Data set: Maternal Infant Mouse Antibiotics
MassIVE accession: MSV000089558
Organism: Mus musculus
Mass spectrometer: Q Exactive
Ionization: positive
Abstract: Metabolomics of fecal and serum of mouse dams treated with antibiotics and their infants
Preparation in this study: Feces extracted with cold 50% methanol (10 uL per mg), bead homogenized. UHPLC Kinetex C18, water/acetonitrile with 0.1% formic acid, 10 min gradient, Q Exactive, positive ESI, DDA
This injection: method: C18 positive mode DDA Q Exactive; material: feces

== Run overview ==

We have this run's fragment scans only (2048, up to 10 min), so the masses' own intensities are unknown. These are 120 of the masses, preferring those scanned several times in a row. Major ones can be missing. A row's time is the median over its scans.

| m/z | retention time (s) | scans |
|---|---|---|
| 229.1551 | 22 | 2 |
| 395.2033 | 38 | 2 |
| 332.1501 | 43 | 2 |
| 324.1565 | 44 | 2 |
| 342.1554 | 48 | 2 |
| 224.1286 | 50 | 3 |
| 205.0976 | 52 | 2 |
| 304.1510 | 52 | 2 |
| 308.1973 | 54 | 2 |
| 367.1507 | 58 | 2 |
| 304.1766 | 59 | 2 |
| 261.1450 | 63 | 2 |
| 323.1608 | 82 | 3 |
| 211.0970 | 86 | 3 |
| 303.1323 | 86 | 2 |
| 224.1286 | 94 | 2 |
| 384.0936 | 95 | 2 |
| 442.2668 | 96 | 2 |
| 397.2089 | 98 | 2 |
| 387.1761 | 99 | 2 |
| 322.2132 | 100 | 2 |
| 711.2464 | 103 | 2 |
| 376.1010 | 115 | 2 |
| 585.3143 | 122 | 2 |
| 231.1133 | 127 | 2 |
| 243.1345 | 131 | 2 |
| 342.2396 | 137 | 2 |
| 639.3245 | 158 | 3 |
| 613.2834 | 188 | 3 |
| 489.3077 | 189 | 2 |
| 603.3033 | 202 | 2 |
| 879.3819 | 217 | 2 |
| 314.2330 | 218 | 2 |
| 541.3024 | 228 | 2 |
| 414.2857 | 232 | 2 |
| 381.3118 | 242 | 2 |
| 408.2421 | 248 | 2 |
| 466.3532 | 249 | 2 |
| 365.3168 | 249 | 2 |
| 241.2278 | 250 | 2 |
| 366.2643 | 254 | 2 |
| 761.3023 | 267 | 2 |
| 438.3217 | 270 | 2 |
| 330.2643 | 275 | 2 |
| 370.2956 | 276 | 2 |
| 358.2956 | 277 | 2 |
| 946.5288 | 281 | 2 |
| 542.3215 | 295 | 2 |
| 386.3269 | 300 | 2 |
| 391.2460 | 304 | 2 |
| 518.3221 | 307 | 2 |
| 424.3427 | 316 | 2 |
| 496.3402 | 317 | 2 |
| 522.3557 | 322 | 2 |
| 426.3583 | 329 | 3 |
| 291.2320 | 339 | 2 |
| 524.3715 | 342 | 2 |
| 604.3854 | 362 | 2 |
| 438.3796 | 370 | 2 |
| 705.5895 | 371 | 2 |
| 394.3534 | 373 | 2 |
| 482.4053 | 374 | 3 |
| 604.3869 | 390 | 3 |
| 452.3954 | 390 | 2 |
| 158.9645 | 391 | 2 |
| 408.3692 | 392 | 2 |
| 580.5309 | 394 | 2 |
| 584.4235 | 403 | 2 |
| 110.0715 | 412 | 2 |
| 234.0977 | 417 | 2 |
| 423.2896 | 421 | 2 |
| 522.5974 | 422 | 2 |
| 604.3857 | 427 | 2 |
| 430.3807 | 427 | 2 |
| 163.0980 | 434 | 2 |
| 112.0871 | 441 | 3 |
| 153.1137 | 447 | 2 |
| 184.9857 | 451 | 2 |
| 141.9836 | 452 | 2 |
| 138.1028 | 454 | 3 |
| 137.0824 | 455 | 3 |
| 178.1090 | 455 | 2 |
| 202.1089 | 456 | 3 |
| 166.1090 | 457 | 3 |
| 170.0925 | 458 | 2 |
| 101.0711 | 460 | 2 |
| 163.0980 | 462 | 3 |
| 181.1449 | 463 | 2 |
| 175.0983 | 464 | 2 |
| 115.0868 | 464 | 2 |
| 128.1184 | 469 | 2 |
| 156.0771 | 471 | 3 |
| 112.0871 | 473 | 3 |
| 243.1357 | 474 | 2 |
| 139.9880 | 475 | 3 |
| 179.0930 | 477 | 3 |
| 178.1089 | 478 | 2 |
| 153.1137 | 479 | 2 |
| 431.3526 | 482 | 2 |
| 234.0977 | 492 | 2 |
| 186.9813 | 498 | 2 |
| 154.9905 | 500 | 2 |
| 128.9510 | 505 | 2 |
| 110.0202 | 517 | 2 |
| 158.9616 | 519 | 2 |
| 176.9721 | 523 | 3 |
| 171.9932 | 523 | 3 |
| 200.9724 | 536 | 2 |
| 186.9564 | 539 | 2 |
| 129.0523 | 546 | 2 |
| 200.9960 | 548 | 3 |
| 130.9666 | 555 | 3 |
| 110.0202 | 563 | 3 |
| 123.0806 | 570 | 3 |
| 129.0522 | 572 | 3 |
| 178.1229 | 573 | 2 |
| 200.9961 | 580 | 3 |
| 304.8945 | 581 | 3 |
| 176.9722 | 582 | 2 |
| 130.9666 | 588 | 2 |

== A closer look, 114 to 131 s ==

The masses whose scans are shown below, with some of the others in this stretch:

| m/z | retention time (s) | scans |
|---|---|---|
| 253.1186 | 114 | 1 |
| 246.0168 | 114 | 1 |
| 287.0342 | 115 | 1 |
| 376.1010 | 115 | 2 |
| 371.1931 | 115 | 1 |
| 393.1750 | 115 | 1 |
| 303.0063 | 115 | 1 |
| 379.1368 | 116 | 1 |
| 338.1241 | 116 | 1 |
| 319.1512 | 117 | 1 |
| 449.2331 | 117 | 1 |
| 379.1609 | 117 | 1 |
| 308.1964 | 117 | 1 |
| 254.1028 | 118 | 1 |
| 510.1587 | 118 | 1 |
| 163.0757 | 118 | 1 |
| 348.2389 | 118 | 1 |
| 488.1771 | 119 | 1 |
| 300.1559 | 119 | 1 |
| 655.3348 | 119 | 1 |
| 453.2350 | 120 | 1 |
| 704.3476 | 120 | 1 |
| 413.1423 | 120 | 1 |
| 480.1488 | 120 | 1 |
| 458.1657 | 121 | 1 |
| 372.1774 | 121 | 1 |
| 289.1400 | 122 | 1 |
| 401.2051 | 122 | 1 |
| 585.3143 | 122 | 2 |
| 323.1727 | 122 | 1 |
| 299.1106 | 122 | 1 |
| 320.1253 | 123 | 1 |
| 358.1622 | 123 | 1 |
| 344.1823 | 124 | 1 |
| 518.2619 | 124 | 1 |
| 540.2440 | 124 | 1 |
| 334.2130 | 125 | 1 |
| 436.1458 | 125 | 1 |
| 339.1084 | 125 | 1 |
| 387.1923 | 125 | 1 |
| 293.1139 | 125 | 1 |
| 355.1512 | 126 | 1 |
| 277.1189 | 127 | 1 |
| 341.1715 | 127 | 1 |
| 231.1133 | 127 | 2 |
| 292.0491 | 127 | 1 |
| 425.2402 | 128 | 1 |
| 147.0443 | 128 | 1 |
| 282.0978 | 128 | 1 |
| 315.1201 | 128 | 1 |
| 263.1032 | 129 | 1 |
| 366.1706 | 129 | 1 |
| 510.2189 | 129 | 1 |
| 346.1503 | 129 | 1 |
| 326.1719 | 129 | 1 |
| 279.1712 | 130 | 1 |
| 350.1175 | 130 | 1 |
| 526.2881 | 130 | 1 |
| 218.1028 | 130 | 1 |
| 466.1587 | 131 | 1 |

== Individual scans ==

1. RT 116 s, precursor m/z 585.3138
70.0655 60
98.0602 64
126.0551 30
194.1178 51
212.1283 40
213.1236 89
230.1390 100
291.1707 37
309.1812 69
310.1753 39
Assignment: Ion C27H45N4O10+, likely [M+H]+ of C27H44N4O10; structure open. Confidence 0.93. Class: Carboxylic acids and derivatives.
Possible structures for C27H44N4O10 [M+H]+ (probability):
- CC(C)CC(NCC(=O)C(O)C(O)C(O)CO)C(=O)N1CCCC1C(=O)N1CCCC1C(=O)N1CCCC1C(=O)O (in silico) 12%
- CCC(C)C(NCC(=O)C(O)C(O)C(O)CO)C(=O)N1CCCC1C(=O)N1CCCC1C(=O)N1CCCC1C(=O)O (in silico) 5%
- something else 83%
Peak assignments:
- m/z 70.0655 C4H8N+
- m/z 98.0602 C5H8NO+
- m/z 126.0551 C6H8NO2+
- m/z 194.1178 C11H16NO2+
- m/z 212.1283 C11H18NO3+
- m/z 213.1236 C10H17N2O3+
- m/z 230.1390 C11H20NO4+
- m/z 291.1707 C16H23N2O3+
- m/z 309.1812 C16H25N2O4+

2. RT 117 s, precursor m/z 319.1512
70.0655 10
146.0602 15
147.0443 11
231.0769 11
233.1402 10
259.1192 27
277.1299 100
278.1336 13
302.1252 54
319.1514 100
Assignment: Ion formula probably C14H19N6O3+. This scan alone may not settle the call. Confidence 0.72.
Peak assignments:
- m/z 70.0655 C4H8N+
- m/z 146.0602 C9H8NO+
- m/z 147.0443 C9H7O2+
- m/z 231.0769 C12H11N2O3+ (C2H8N4 lost)
- m/z 233.1402 C12H17N4O+ (C2H2N2O2 lost)
- m/z 259.1192 C13H15N4O2+ (CH4N2O lost)
- m/z 277.1299 C13H17N4O3+ (CH2N2 lost)
- m/z 302.1252 C14H16N5O3+ (NH3 lost)
- m/z 319.1514 precursor

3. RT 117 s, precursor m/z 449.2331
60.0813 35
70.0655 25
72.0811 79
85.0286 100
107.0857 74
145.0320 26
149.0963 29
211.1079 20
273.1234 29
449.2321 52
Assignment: By mass alone: 149.0963 C10H13O+, 107.0857 C8H11+, 85.0286 C4H5O2+, 72.0811 C4H10N+, 70.0655 C4H8N+, 60.0813 C3H10N+.

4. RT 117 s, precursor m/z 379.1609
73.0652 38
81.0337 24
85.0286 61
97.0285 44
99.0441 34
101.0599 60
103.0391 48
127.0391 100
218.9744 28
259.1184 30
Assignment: By mass alone: 127.0391 C6H7O3+, 103.0391 C4H7O3+, 101.0599 C5H9O2+, 99.0441 C5H7O2+, 97.0285 C5H5O2+, 85.0286 C4H5O2+, 81.0337 C5H5O+, 73.0652 C4H9O+.

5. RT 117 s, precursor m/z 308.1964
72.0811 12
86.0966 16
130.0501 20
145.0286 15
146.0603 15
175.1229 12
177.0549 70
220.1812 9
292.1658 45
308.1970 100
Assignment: Ion formula probably C16H26N3O3+. This scan alone may not settle the call. Confidence 0.54.
Peak assignments:
- m/z 72.0811 C4H10N+
- m/z 86.0966 C5H12N+
- m/z 130.0501 C5H8NO3+
- m/z 145.0286 C9H5O2+
- m/z 146.0603 C9H8NO+
- m/z 175.1229 C11H15N2+
- m/z 177.0549 C10H9O3+
- m/z 220.1812 C13H22N3+ (C3H4O3 lost)
- m/z 292.1658 C15H22N3O3+ (CH4 lost)
- m/z 308.1970 precursor

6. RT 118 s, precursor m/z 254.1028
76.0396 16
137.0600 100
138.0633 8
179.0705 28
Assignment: Ion C12H16NO5+, likely [M+H]+ of C12H15NO5; structure open. Confidence 0.96. Class: Carboxylic acids and derivatives.
Possible structures for C12H15NO5 [M+H]+ (probability):
- 2-[3-(4-hydroxy-3-methoxyphenyl)propanoylamino]acetic acid, COc1cc(CCC(=O)NCC(=O)O)ccc1O (in silico) 15%
- something else 85%
Peak assignments:
- m/z 76.0396 C2H6NO2+
- m/z 137.0600 C8H9O2+
- m/z 179.0705 C10H11O3+ (C2H5NO2 lost)

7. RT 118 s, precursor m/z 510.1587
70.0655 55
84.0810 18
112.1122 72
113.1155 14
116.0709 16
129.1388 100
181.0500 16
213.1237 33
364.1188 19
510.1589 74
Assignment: By mass alone: 129.1388 C7H17N2+, 116.0709 C5H10NO2+, 112.1122 C7H14N+, 84.0810 C5H10N+, 70.0655 C4H8N+.

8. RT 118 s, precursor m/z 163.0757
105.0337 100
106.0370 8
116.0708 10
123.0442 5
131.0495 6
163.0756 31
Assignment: The ion is C10H11O2+. Confidence 1.00.
Possible structures for C10H10O2 [M+H]+ (probability):
- Benzoylacetone, CC(=O)CC(=O)c1ccccc1 48%
- Allyl benzoate, C=CCOC(=O)c1ccccc1 10%
- something else 42%
Peak assignments:
- m/z 105.0337 C7H5O+ (C3H6O lost)
- m/z 123.0442 C7H7O2+ (C3H4 lost)
- m/z 131.0495 C9H7O+ (CH4O lost)
- m/z 163.0756 precursor

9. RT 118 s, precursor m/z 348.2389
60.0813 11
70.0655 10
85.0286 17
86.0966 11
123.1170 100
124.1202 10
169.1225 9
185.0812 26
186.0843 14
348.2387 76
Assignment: Formula candidates: C17H34NO6+ 0.57. If C17H34NO6+: assigned product ions: 185.0812 C9H13O4+, 169.1225 C10H17O2+, 123.1170 C9H15+, 85.0286 C4H5O2+.

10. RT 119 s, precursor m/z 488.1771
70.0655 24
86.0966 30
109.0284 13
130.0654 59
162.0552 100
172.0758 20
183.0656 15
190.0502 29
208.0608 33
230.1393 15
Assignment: By mass alone: 130.0654 C9H8N+, 109.0284 C6H5O2+, 86.0966 C5H12N+, 70.0655 C4H8N+.

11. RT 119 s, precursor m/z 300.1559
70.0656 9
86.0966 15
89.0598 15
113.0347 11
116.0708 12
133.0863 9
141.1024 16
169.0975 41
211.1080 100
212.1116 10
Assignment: Ion C13H22N3O5+, likely [M+H]+ of C13H21N3O5; structure open. This scan alone may not settle the call. Confidence 0.80.
Peak assignments:
- m/z 70.0656 C4H8N+
- m/z 86.0966 C5H12N+
- m/z 89.0598 C4H9O2+
- m/z 113.0347 C4H5N2O2+
- m/z 116.0708 C5H10NO2+
- m/z 133.0863 C6H13O3+
- m/z 141.1024 C7H13N2O+
- m/z 169.0975 C8H13N2O2+
- m/z 211.1080 C10H15N2O3+ (C3H7NO2 lost)

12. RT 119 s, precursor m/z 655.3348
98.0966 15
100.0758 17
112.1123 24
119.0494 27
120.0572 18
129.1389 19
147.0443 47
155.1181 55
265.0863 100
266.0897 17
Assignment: Ion formula probably C34H47N4O9+. Confidence 0.77.
Peak assignments:
- m/z 98.0966 C6H12N+
- m/z 100.0758 C5H10NO+
- m/z 112.1123 C7H14N+
- m/z 119.0494 C8H7O+
- m/z 120.0572 C8H8O+•
- m/z 129.1389 C7H17N2+
- m/z 147.0443 C9H7O2+
- m/z 155.1181 C8H15N2O+
- m/z 265.0863 C17H13O3+

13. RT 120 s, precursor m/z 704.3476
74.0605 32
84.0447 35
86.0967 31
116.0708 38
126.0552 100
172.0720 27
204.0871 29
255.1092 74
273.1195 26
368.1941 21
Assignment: Ion C29H50N7O13+, likely [M+H]+ of C29H49N7O13; structure open. Confidence 0.92. Class: Polypeptides.
Peak assignments:
- m/z 74.0605 C3H8NO+
- m/z 84.0447 C4H6NO+
- m/z 86.0967 C5H12N+
- m/z 116.0708 C5H10NO2+
- m/z 126.0552 C6H8NO2+
- m/z 172.0720 C6H10N3O3+
- m/z 204.0871 C8H14NO5+
- m/z 255.1092 C10H15N4O4+
- m/z 368.1941 C16H26N5O5+

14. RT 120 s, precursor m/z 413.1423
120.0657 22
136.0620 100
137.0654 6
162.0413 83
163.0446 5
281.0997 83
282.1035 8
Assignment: C15H20N6O8, seen as [M+H]+. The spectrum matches N6-Threonylcarbamoyladenosine, CC(O)C(NC(=O)Nc1ncnc2c1ncn2C1OC(CO)C(O)C1O)C(=O)O (MSI level 2).
Peak assignments:
- m/z 120.0657 C4H10NO3+ (piece *NC(C(=O)O)C(C)O)
- m/z 136.0620 C5H6N5+ protonated adenine
- m/z 162.0413 C6H4N5O+
- m/z 281.0997 C10H13N6O4+ (piece *n1cnc2c(NC(=O)NC(C(=O)O)C(C)O)ncnc21)

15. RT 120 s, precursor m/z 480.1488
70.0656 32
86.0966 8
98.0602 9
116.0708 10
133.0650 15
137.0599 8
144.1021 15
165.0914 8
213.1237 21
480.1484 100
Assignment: By mass alone: 165.0914 C10H13O2+, 144.1021 C7H14NO2+, 137.0599 C8H9O2+, 116.0708 C5H10NO2+, 98.0602 C5H8NO+, 86.0966 C5H12N+, 70.0656 C4H8N+.

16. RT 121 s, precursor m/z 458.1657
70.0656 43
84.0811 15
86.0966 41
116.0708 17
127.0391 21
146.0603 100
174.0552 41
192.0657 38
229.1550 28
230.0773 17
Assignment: By mass alone: 127.0391 C6H7O3+, 116.0708 C5H10NO2+, 86.0966 C5H12N+, 84.0811 C5H10N+, 70.0656 C4H8N+.

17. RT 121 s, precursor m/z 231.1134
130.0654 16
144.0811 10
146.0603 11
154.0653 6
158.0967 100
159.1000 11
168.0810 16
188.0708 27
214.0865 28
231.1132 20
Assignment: [M+H]+ of Tetrahydroharman-3-carboxylic acid (C13H14N2O2); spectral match. CC1NC(C(=O)O)Cc2c1[nH]c1ccccc21. Class: Alkaloids and derivatives / Harmala alkaloids.
Peak assignments:
- m/z 130.0654 C9H8N+ indolylmethyl (quinolinium)
- m/z 144.0811 C10H10N+ (C3H5NO2 lost)
- m/z 146.0603 C9H8NO+ (C4H7NO lost)
- m/z 154.0653 C11H8N+ (C2H7NO2 lost)
- m/z 158.0967 C11H12N+ (C2H3NO2 lost)
- m/z 168.0810 C12H10N+ (CH5NO2 lost)
- m/z 188.0708 C11H10NO2+ (C2H5N lost)
- m/z 214.0865 C13H12NO2+ (NH3 lost)
- m/z 231.1132 precursor

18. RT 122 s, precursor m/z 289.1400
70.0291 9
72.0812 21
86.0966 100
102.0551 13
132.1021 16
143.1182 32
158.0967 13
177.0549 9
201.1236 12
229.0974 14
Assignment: Ion C12H21N2O6+, likely [M+H]+ of C12H20N2O6; structure open. Confidence 0.98. Class: Carboxylic acids and derivatives.
Peak assignments:
- m/z 70.0291 C3H4NO+
- m/z 72.0812 C4H10N+
- m/z 86.0966 C5H12N+
- m/z 102.0551 C4H8NO2+
- m/z 132.1021 C6H14NO2+
- m/z 143.1182 C7H15N2O+
- m/z 158.0967 C11H12N+
- m/z 177.0549 C10H9O3+
- m/z 201.1236 C9H17N2O3+ (C3H4O3 lost)

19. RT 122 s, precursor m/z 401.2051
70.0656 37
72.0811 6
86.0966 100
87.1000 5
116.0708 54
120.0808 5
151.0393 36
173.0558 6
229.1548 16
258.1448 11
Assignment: Ion C17H29N4O7+, likely [M+H]+ of C17H28N4O7; structure open. Confidence 0.96.
Peak assignments:
- m/z 70.0656 C4H8N+
- m/z 72.0811 C4H10N+
- m/z 86.0966 C5H12N+
- m/z 116.0708 C5H10NO2+
- m/z 120.0808 C8H10N+
- m/z 151.0393 C8H7O3+
- m/z 173.0558 C6H9N2O4+
- m/z 229.1548 C11H21N2O3+
- m/z 258.1448 C11H20N3O4+

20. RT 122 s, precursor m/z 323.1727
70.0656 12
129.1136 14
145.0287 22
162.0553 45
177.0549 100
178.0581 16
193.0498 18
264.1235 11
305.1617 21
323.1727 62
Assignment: Ion C15H23N4O4+, likely [M+H]+ of C15H22N4O4; structure open. Confidence 0.89.
Peak assignments:
- m/z 70.0656 C4H8N+
- m/z 129.1136 C5H13N4+
- m/z 145.0287 C9H5O2+
- m/z 162.0553 C9H8NO2+
- m/z 177.0549 C10H9O3+
- m/z 193.0498 C10H9O4+
- m/z 264.1235 C14H18NO4+ (CH5N3 lost)
- m/z 305.1617 C15H21N4O3+ (H2O lost)
- m/z 323.1727 precursor

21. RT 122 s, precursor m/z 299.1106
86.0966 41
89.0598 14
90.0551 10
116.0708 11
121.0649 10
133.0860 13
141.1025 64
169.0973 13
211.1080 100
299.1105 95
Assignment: By mass alone: 169.0973 C8H13N2O2+, 141.1025 C7H13N2O+, 133.0860 C6H13O3+, 121.0649 C8H9O+, 116.0708 C5H10NO2+, 90.0551 C3H8NO2+, 89.0598 C4H9O2+, 86.0966 C5H12N+.

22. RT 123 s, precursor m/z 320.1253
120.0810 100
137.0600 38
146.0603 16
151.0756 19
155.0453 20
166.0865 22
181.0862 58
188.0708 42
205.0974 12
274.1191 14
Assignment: [M+H]+ of C15H17N3O5; a weak lead is aspartyltryptophan, NC(CC(=O)O)C(=O)NC(Cc1c[nH]c2ccccc12)C(=O)O or something close to it. Confidence 0.50. Class: Carboxylic acids and derivatives.
Possible structures for C15H17N3O5 [M+H]+ (probability):
- aspartyltryptophan, NC(CC(=O)O)C(=O)NC(Cc1c[nH]c2ccccc12)C(=O)O 6%
- NC(CC(=O)NC(Cc1c[nH]c2ccccc12)C(=O)O)C(=O)O 4%
- something else 90%
Peak assignments:
- m/z 120.0810 C8H10N+
- m/z 137.0600 C8H9O2+
- m/z 146.0603 C9H8NO+
- m/z 151.0756 C9H11O2+
- m/z 155.0453 C6H7N2O3+
- m/z 166.0865 C9H12NO2+
- m/z 181.0862 C10H13O3+
- m/z 188.0708 C11H10NO2+
- m/z 205.0974 C11H13N2O2+
- m/z 274.1191 C14H16N3O3+ (CH2O2 lost)

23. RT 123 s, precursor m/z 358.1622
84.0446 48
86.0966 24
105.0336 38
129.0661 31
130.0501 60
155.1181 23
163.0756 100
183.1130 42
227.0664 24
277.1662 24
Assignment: Formula candidates: C15H24N3O7+ 0.42. By mass alone: 155.1181 C8H15N2O+, 130.0501 C5H8NO3+, 129.0661 C5H9N2O2+, 86.0966 C5H12N+, 84.0446 C4H6NO+.

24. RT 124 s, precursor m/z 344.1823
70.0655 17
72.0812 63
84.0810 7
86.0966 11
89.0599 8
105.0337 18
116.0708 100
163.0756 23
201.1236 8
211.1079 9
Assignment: Ion C15H26N3O6+, likely [M+H]+ of C15H25N3O6; structure open. Confidence 0.99. Class: Carboxylic acids and derivatives.
Possible structures for C15H25N3O6 [M+H]+ (probability):
- Glu-Val-Pro, CC(C)C(NC(=O)C(N)CCC(=O)O)C(=O)N1CCCC1C(=O)O 13%
- something else 87%
Peak assignments:
- m/z 70.0655 C4H8N+
- m/z 72.0812 C4H10N+
- m/z 84.0810 C5H10N+
- m/z 86.0966 C5H12N+
- m/z 89.0599 C4H9O2+
- m/z 105.0337 C7H5O+
- m/z 116.0708 C5H10NO2+
- m/z 163.0756 C10H11O2+
- m/z 201.1236 C9H17N2O3+
- m/z 211.1079 C10H15N2O3+

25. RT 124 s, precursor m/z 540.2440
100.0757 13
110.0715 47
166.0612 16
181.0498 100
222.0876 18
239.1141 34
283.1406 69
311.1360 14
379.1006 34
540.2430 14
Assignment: Ion C25H35N5NaO7+, likely [M+Na]+ of C25H35N5O7; structure open. This scan alone may not settle the call. Confidence 0.84.
Possible structures for C25H35N5O7 [M+Na]+ (probability):
- O=C1CCC(C(=O)N2CCCC2C(=O)N2CCCC2C(=O)N2CCCC2C(=O)N2CCCC2C(=O)O)N1 (in silico) 14%
- something else 86%
Peak assignments:
- m/z 100.0757 C5H10NO+
- m/z 110.0715 C5H8N3+
- m/z 166.0612 C7H8N3O2+
- m/z 181.0498 C9H9O4+
- m/z 222.0876 C10H12N3O3+
- m/z 239.1141 C10H15N4O3+
- m/z 283.1406 C12H19N4O4+
- m/z 311.1360 C13H19N4O5+
- m/z 540.2430 precursor

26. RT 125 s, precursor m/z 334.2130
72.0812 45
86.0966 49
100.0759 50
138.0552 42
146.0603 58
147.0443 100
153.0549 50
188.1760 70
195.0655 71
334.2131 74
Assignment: Ion C18H28N3O3+, likely [M+H]+ of C18H27N3O3; structure open. Confidence 0.85.
Possible structures for C18H27N3O3 [M+H]+ (probability):
- CC(=O)NCCCNCCCCNC(=O)C=Cc1ccc(O)cc1 (in silico) 12%
- something else 88%
Peak assignments:
- m/z 72.0812 C4H10N+
- m/z 86.0966 C5H12N+
- m/z 100.0759 C5H10NO+
- m/z 138.0552 C7H8NO2+
- m/z 146.0603 C9H8NO+
- m/z 147.0443 C9H7O2+
- m/z 153.0549 C8H9O3+
- m/z 188.1760 C9H22N3O+
- m/z 334.2131 precursor

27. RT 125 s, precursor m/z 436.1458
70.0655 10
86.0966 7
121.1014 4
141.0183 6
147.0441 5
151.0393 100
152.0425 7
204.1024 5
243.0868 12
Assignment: Ion formula probably C17H26NO12+. Confidence 0.57.
Peak assignments:
- m/z 121.1014 C9H13+
- m/z 141.0183 C6H5O4+
- m/z 147.0441 C9H7O2+
- m/z 151.0393 C8H7O3+
- m/z 204.1024 C12H14NO2+
- m/z 243.0868 C11H15O6+

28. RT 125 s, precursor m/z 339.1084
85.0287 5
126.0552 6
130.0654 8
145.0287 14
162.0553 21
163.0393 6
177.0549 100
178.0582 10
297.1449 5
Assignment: [M+H-H2O]+ of C16H20O9; a weak lead is COc1cc(C=CC(=O)OC2C(O)OC(CO)C(O)C2O)ccc1O or something close to it. Confidence 0.51.
Peak assignments:
- m/z 85.0287 C4H5O2+
- m/z 145.0287 C9H5O2+
- m/z 163.0393 C9H7O3+
- m/z 177.0549 C10H9O3+

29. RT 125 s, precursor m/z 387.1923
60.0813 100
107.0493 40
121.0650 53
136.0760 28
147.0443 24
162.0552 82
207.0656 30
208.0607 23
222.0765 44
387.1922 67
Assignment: Ion C21H27N2O5+, likely [M]+ of C21H27N2O5; structure open. Confidence 0.91. Class: Carboxylic acids and derivatives.
Possible structures for C21H27N2O5 [M]+ (probability):
- C[N+](C)(C)C(Cc1ccc(O)cc1)C(=O)NC(Cc1ccc(O)cc1)C(=O)O (in silico) 22%
- something else 78%
Peak assignments:
- m/z 60.0813 C3H10N+
- m/z 107.0493 C7H7O+
- m/z 121.0650 C8H9O+
- m/z 136.0760 C8H10NO+
- m/z 147.0443 C9H7O2+
- m/z 162.0552 C9H8NO2+
- m/z 207.0656 C11H11O4+
- m/z 208.0607 C10H10NO4+
- m/z 222.0765 C11H12NO4+
- m/z 387.1922 precursor

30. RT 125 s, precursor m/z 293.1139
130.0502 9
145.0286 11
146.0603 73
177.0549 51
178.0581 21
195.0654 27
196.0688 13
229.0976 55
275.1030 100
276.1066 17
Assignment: Ion C14H17N2O5+, likely [M+H]+ of C14H16N2O5; structure open. Confidence 0.99. Class: Carboxylic acids and derivatives.
Possible structures for C14H16N2O5 [M+H]+ (probability):
- CC(O)C(NC(=O)Cc1c[nH]c2cc(O)ccc12)C(=O)O (in silico) 6%
- CC(O)C(NC(=O)Cc1c[nH]c2ccc(O)cc12)C(=O)O (in silico) 6%
- CC(O)C(NC(=O)C1CC(O)=Nc2ccccc21)C(=O)O (in silico) 3%
- something else 85%
Peak assignments:
- m/z 130.0502 C5H8NO3+
- m/z 145.0286 C9H5O2+
- m/z 146.0603 C9H8NO+
- m/z 177.0549 C10H9O3+
- m/z 195.0654 C10H11O4+ (C4H6N2O lost)
- m/z 229.0976 C13H13N2O2+ (CH2O2 + H2O lost)
- m/z 275.1030 C14H15N2O4+ (H2O lost)

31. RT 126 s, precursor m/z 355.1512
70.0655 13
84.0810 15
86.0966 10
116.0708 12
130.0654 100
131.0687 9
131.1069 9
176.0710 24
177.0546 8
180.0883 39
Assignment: Ion C16H23N2O7+, likely [M+NH4]+ of C16H19NO7; structure open. Confidence 0.79. Class: Indoles and derivatives.
Possible structures for C16H19NO7 [M+NH4]+ (probability):
- 1-DL-(Indole-3-acetyl)-myo-inositol, O=C(Cc1c[nH]c2ccccc12)OC1C(O)C(O)C(O)C(O)C1O 35%
- (2,3,4,5,6-pentahydroxycyclohexyl) 2-(1H-indol-2-yl)acetate, O=C(Cc1cc2ccccc2[nH]1)OC1C(O)C(O)C(O)C(O)C1O 3%
- something else 62%
Peak assignments:
- m/z 70.0655 C4H8N+
- m/z 84.0810 C5H10N+
- m/z 86.0966 C5H12N+
- m/z 116.0708 C5H10NO2+
- m/z 130.0654 C9H8N+
- m/z 131.1069 C7H15O2+
- m/z 176.0710 C10H10NO2+
- m/z 177.0546 C10H9O3+

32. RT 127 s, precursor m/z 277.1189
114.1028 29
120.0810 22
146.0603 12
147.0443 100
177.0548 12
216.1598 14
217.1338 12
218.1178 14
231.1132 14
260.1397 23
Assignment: Ion C14H17N2O4+, likely [M+H]+ of C14H16N2O4; structure open. Confidence 0.73.
Peak assignments:
- m/z 120.0810 C8H10N+
- m/z 146.0603 C9H8NO+
- m/z 147.0443 C9H7O2+
- m/z 177.0548 C10H9O3+
- m/z 218.1178 C13H16NO2+ (CHNO2 lost)
- m/z 231.1132 C13H15N2O2+ (CH2O2 lost)

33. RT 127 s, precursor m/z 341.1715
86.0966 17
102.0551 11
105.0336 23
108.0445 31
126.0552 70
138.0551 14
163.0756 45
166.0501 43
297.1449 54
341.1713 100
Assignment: Ion formula probably C16H25N2O6+. Confidence 0.50.
Peak assignments:
- m/z 86.0966 C5H12N+
- m/z 102.0551 C4H8NO2+
- m/z 105.0336 C7H5O+
- m/z 108.0445 C6H6NO+
- m/z 126.0552 C6H8NO2+
- m/z 138.0551 C7H8NO2+
- m/z 163.0756 C10H11O2+
- m/z 166.0501 C8H8NO3+
- m/z 297.1449 C14H21N2O5+ (C2H4O lost)
- m/z 341.1713 precursor

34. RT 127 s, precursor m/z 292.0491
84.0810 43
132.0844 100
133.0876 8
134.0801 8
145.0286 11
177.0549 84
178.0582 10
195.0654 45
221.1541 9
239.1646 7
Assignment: Ion formula probably C10H14NO7S+.

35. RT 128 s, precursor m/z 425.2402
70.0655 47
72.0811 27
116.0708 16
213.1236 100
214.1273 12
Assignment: The ion is C20H33N4O6+. Confidence 0.99. Class: Polypeptides.
Peak assignments:
- m/z 70.0655 C4H8N+
- m/z 72.0811 C4H10N+
- m/z 116.0708 C5H10NO2+
- m/z 213.1236 C10H17N2O3+

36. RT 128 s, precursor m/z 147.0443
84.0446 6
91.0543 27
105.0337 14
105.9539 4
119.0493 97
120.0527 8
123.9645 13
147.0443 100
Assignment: The ion is C9H7O2+. Possibly formed in the source. Confidence 1.00.
Peak assignments:
- m/z 91.0543 C7H7+ (C2O2 lost)
- m/z 105.0337 C7H5O+ (C2H2O lost)
- m/z 119.0493 C8H7O+ (CO lost)
- m/z 147.0443 precursor

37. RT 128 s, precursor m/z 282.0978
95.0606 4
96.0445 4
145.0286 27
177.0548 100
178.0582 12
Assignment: The ion is C13H16NO6+. Confidence 0.99.
Peak assignments:
- m/z 96.0445 C5H6NO+
- m/z 145.0286 C9H5O2+
- m/z 177.0548 C10H9O3+

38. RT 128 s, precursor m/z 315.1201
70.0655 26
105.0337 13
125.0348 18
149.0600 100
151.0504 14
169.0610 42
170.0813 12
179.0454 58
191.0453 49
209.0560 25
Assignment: Ion C13H19N2O7+, likely [M+H]+ of C13H18N2O7; structure open. This scan alone may not settle the call. Confidence 0.71.
Peak assignments:
- m/z 70.0655 C4H8N+
- m/z 105.0337 C7H5O+
- m/z 125.0348 C5H5N2O2+
- m/z 149.0600 C9H9O2+
- m/z 151.0504 C7H7N2O2+
- m/z 169.0610 C7H9N2O3+
- m/z 170.0813 C8H12NO3+
- m/z 179.0454 C8H7N2O3+
- m/z 209.0560 C9H9N2O4+

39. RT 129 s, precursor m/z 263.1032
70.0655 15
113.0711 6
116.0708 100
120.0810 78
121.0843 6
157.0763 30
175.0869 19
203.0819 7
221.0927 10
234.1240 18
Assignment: Ion C13H15N2O4+, likely [M+H]+ of C13H14N2O4; structure open. Confidence 0.77.
Peak assignments:
- m/z 70.0655 C4H8N+
- m/z 113.0711 C5H9N2O+
- m/z 116.0708 C5H10NO2+
- m/z 120.0810 C8H10N+
- m/z 157.0763 C10H9N2+
- m/z 175.0869 C10H11N2O+ (C3H4O3 lost)
- m/z 203.0819 C11H11N2O2+ (C2H4O2 lost)
- m/z 221.0927 C11H13N2O3+ (C2H2O lost)

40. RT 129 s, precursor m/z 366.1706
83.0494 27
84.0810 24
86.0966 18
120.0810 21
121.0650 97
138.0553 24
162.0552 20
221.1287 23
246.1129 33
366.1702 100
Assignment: Ion formula probably C22H24NO4+. Confidence 0.78.
Peak assignments:
- m/z 83.0494 C5H7O+
- m/z 84.0810 C5H10N+
- m/z 86.0966 C5H12N+
- m/z 120.0810 C8H10N+
- m/z 121.0650 C8H9O+
- m/z 138.0553 C7H8NO2+
- m/z 162.0552 C9H8NO2+
- m/z 246.1129 C14H16NO3+
- m/z 366.1702 precursor

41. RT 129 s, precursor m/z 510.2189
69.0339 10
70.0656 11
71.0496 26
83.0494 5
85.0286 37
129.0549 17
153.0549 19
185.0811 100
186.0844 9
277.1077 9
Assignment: [M+NH4]+ of C21H32O13; a weak lead is COc1cc(OC2OC(CO)C(O)C(O)C2OC2OC(C)C(O)C(O)C2O)cc(OC)c1OC or something close to it. Confidence 0.52.
Peak assignments:
- m/z 69.0339 C4H5O+
- m/z 71.0496 C4H7O+
- m/z 83.0494 C5H7O+
- m/z 85.0286 C4H5O2+
- m/z 129.0549 C6H9O3+
- m/z 153.0549 C8H9O3+
- m/z 185.0811 C9H13O4+
- m/z 277.1077 C15H17O5+

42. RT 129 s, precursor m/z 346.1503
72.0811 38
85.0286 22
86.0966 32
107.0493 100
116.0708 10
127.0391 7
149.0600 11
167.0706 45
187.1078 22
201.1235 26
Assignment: The ion is C15H24NO8+. Confidence 0.99.
Peak assignments:
- m/z 85.0286 C4H5O2+
- m/z 107.0493 C7H7O+
- m/z 127.0391 C6H7O3+
- m/z 149.0600 C9H9O2+
- m/z 167.0706 C9H11O3+

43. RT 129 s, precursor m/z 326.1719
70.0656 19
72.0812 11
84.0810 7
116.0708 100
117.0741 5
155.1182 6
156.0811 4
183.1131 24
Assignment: The ion is C15H24N3O5+. Confidence 0.97. Class: Carboxylic acids and derivatives.
Possible structures (probability):
- Glu-Val-Pro, CC(C)C(NC(=O)C(N)CCC(=O)O)C(=O)N1CCCC1C(=O)O as [M+H-H2O]+ 10%
- CC(C)C(NC(=O)C1CCC(=O)N1)C(=O)N1CCCC1C(=O)O as [M+H]+ (in silico) 7%
- something else 83%
Peak assignments:
- m/z 70.0656 C4H8N+
- m/z 72.0812 C4H10N+
- m/z 84.0810 C5H10N+
- m/z 116.0708 C5H10NO2+
- m/z 155.1182 C8H15N2O+
- m/z 156.0811 C11H10N+
- m/z 183.1131 C9H15N2O2+

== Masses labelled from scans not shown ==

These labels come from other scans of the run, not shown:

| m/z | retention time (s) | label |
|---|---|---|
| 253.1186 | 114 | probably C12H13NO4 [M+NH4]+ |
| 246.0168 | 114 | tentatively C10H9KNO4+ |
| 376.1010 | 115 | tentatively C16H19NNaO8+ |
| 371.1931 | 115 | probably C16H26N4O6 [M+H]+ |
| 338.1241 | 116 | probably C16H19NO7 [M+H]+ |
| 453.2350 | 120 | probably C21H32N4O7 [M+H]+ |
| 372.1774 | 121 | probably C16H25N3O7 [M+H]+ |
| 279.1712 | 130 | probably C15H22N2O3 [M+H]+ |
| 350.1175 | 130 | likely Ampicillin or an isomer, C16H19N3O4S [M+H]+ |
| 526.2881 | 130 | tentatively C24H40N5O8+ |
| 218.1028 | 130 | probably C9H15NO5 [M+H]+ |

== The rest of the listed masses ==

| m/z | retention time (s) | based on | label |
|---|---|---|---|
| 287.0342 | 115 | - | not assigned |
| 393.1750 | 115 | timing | probably [M+Na]+ of the molecule that gives 371.1931 (C16H26N4O6) |
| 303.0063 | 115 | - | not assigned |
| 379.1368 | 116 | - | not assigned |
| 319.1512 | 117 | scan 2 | tentatively C14H19N6O3+ |
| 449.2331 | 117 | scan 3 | not assigned |
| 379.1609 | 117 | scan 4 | not assigned |
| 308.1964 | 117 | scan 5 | tentatively C16H26N3O3+ |
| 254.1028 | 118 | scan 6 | probably C12H15NO5 [M+H]+ |
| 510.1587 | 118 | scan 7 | not assigned |
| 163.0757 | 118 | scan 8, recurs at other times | C10H11O2+ (perhaps background, or a peak's tail) |
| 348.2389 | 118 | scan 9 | not assigned |
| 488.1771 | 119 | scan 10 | not assigned |
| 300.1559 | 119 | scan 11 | probably C13H21N3O5 [M+H]+ |
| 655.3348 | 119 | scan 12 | tentatively C34H47N4O9+ |
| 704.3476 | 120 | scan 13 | probably C29H49N7O13 [M+H]+ |
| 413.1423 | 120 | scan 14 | putatively N6-Threonylcarbamoyladenosine, C15H20N6O8 [M+H]+ |
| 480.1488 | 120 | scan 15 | not assigned |
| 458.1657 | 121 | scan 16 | not assigned |
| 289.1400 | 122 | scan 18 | probably C12H20N2O6 [M+H]+ |
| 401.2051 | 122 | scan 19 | probably C17H28N4O7 [M+H]+ |
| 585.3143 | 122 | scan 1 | probably C27H44N4O10 [M+H]+ |
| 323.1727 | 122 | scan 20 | probably C15H22N4O4 [M+H]+ |
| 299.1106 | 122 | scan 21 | not assigned |
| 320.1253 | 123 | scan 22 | tentatively aspartyltryptophan or an isomer, C15H17N3O5 [M+H]+ |
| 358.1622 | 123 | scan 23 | not assigned |
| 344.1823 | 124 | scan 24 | probably C15H25N3O6 [M+H]+ |
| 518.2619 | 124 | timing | probably [M+H]+ of the molecule that gives 540.2440 (C25H35N5O7) |
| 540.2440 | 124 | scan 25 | probably C25H35N5O7 [M+Na]+ |
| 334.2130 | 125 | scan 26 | probably C18H27N3O3 [M+H]+ |
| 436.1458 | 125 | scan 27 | tentatively C17H26NO12+ |
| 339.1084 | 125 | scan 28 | tentatively COc1cc(C=CC(=O)OC2C(O)OC(CO)C(O)C2O)ccc1O or an isomer, C16H20O9 [M+H-H2O]+ |
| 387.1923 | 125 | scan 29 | probably C21H27N2O5 [M]+ |
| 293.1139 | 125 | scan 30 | probably C14H16N2O5 [M+H]+ |
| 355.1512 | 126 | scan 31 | probably C16H19NO7 [M+NH4]+ |
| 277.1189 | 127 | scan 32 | probably C14H16N2O4 [M+H]+ |
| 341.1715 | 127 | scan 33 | tentatively C16H25N2O6+ |
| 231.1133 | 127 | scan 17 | putatively Tetrahydroharman-3-carboxylic acid, C13H14N2O2 [M+H]+ |
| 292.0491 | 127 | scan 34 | tentatively C10H14NO7S+ |
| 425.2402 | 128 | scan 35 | C20H33N4O6+ |
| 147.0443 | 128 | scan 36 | C9H7O2+ |
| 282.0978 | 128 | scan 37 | C13H16NO6+ |
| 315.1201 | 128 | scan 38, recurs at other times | probably C13H18N2O7 [M+H]+ (perhaps background, or a peak's tail) |
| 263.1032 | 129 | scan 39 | probably C13H14N2O4 [M+H]+ |
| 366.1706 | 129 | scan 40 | tentatively C22H24NO4+ |
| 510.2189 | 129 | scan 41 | tentatively COc1cc(OC2OC(CO)C(O)C(O)C2OC2OC(C)C(O)C(O)C2O)cc(OC)c1OC or an isomer, C21H32O13 [M+NH4]+ |
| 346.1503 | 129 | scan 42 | C15H24NO8+ |
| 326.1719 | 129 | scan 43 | C15H24N3O5+ |
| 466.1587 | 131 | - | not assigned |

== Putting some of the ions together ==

- At 115 s, 2 masses probably come from one molecule, C16H26N4O6: 371.1931 [M+H]+ and 393.1750 [M+Na]+.
- At 124 s, 2 masses probably come from one molecule, C25H35N5O7: 540.2440 [M+Na]+ and 518.2619 [M+H]+.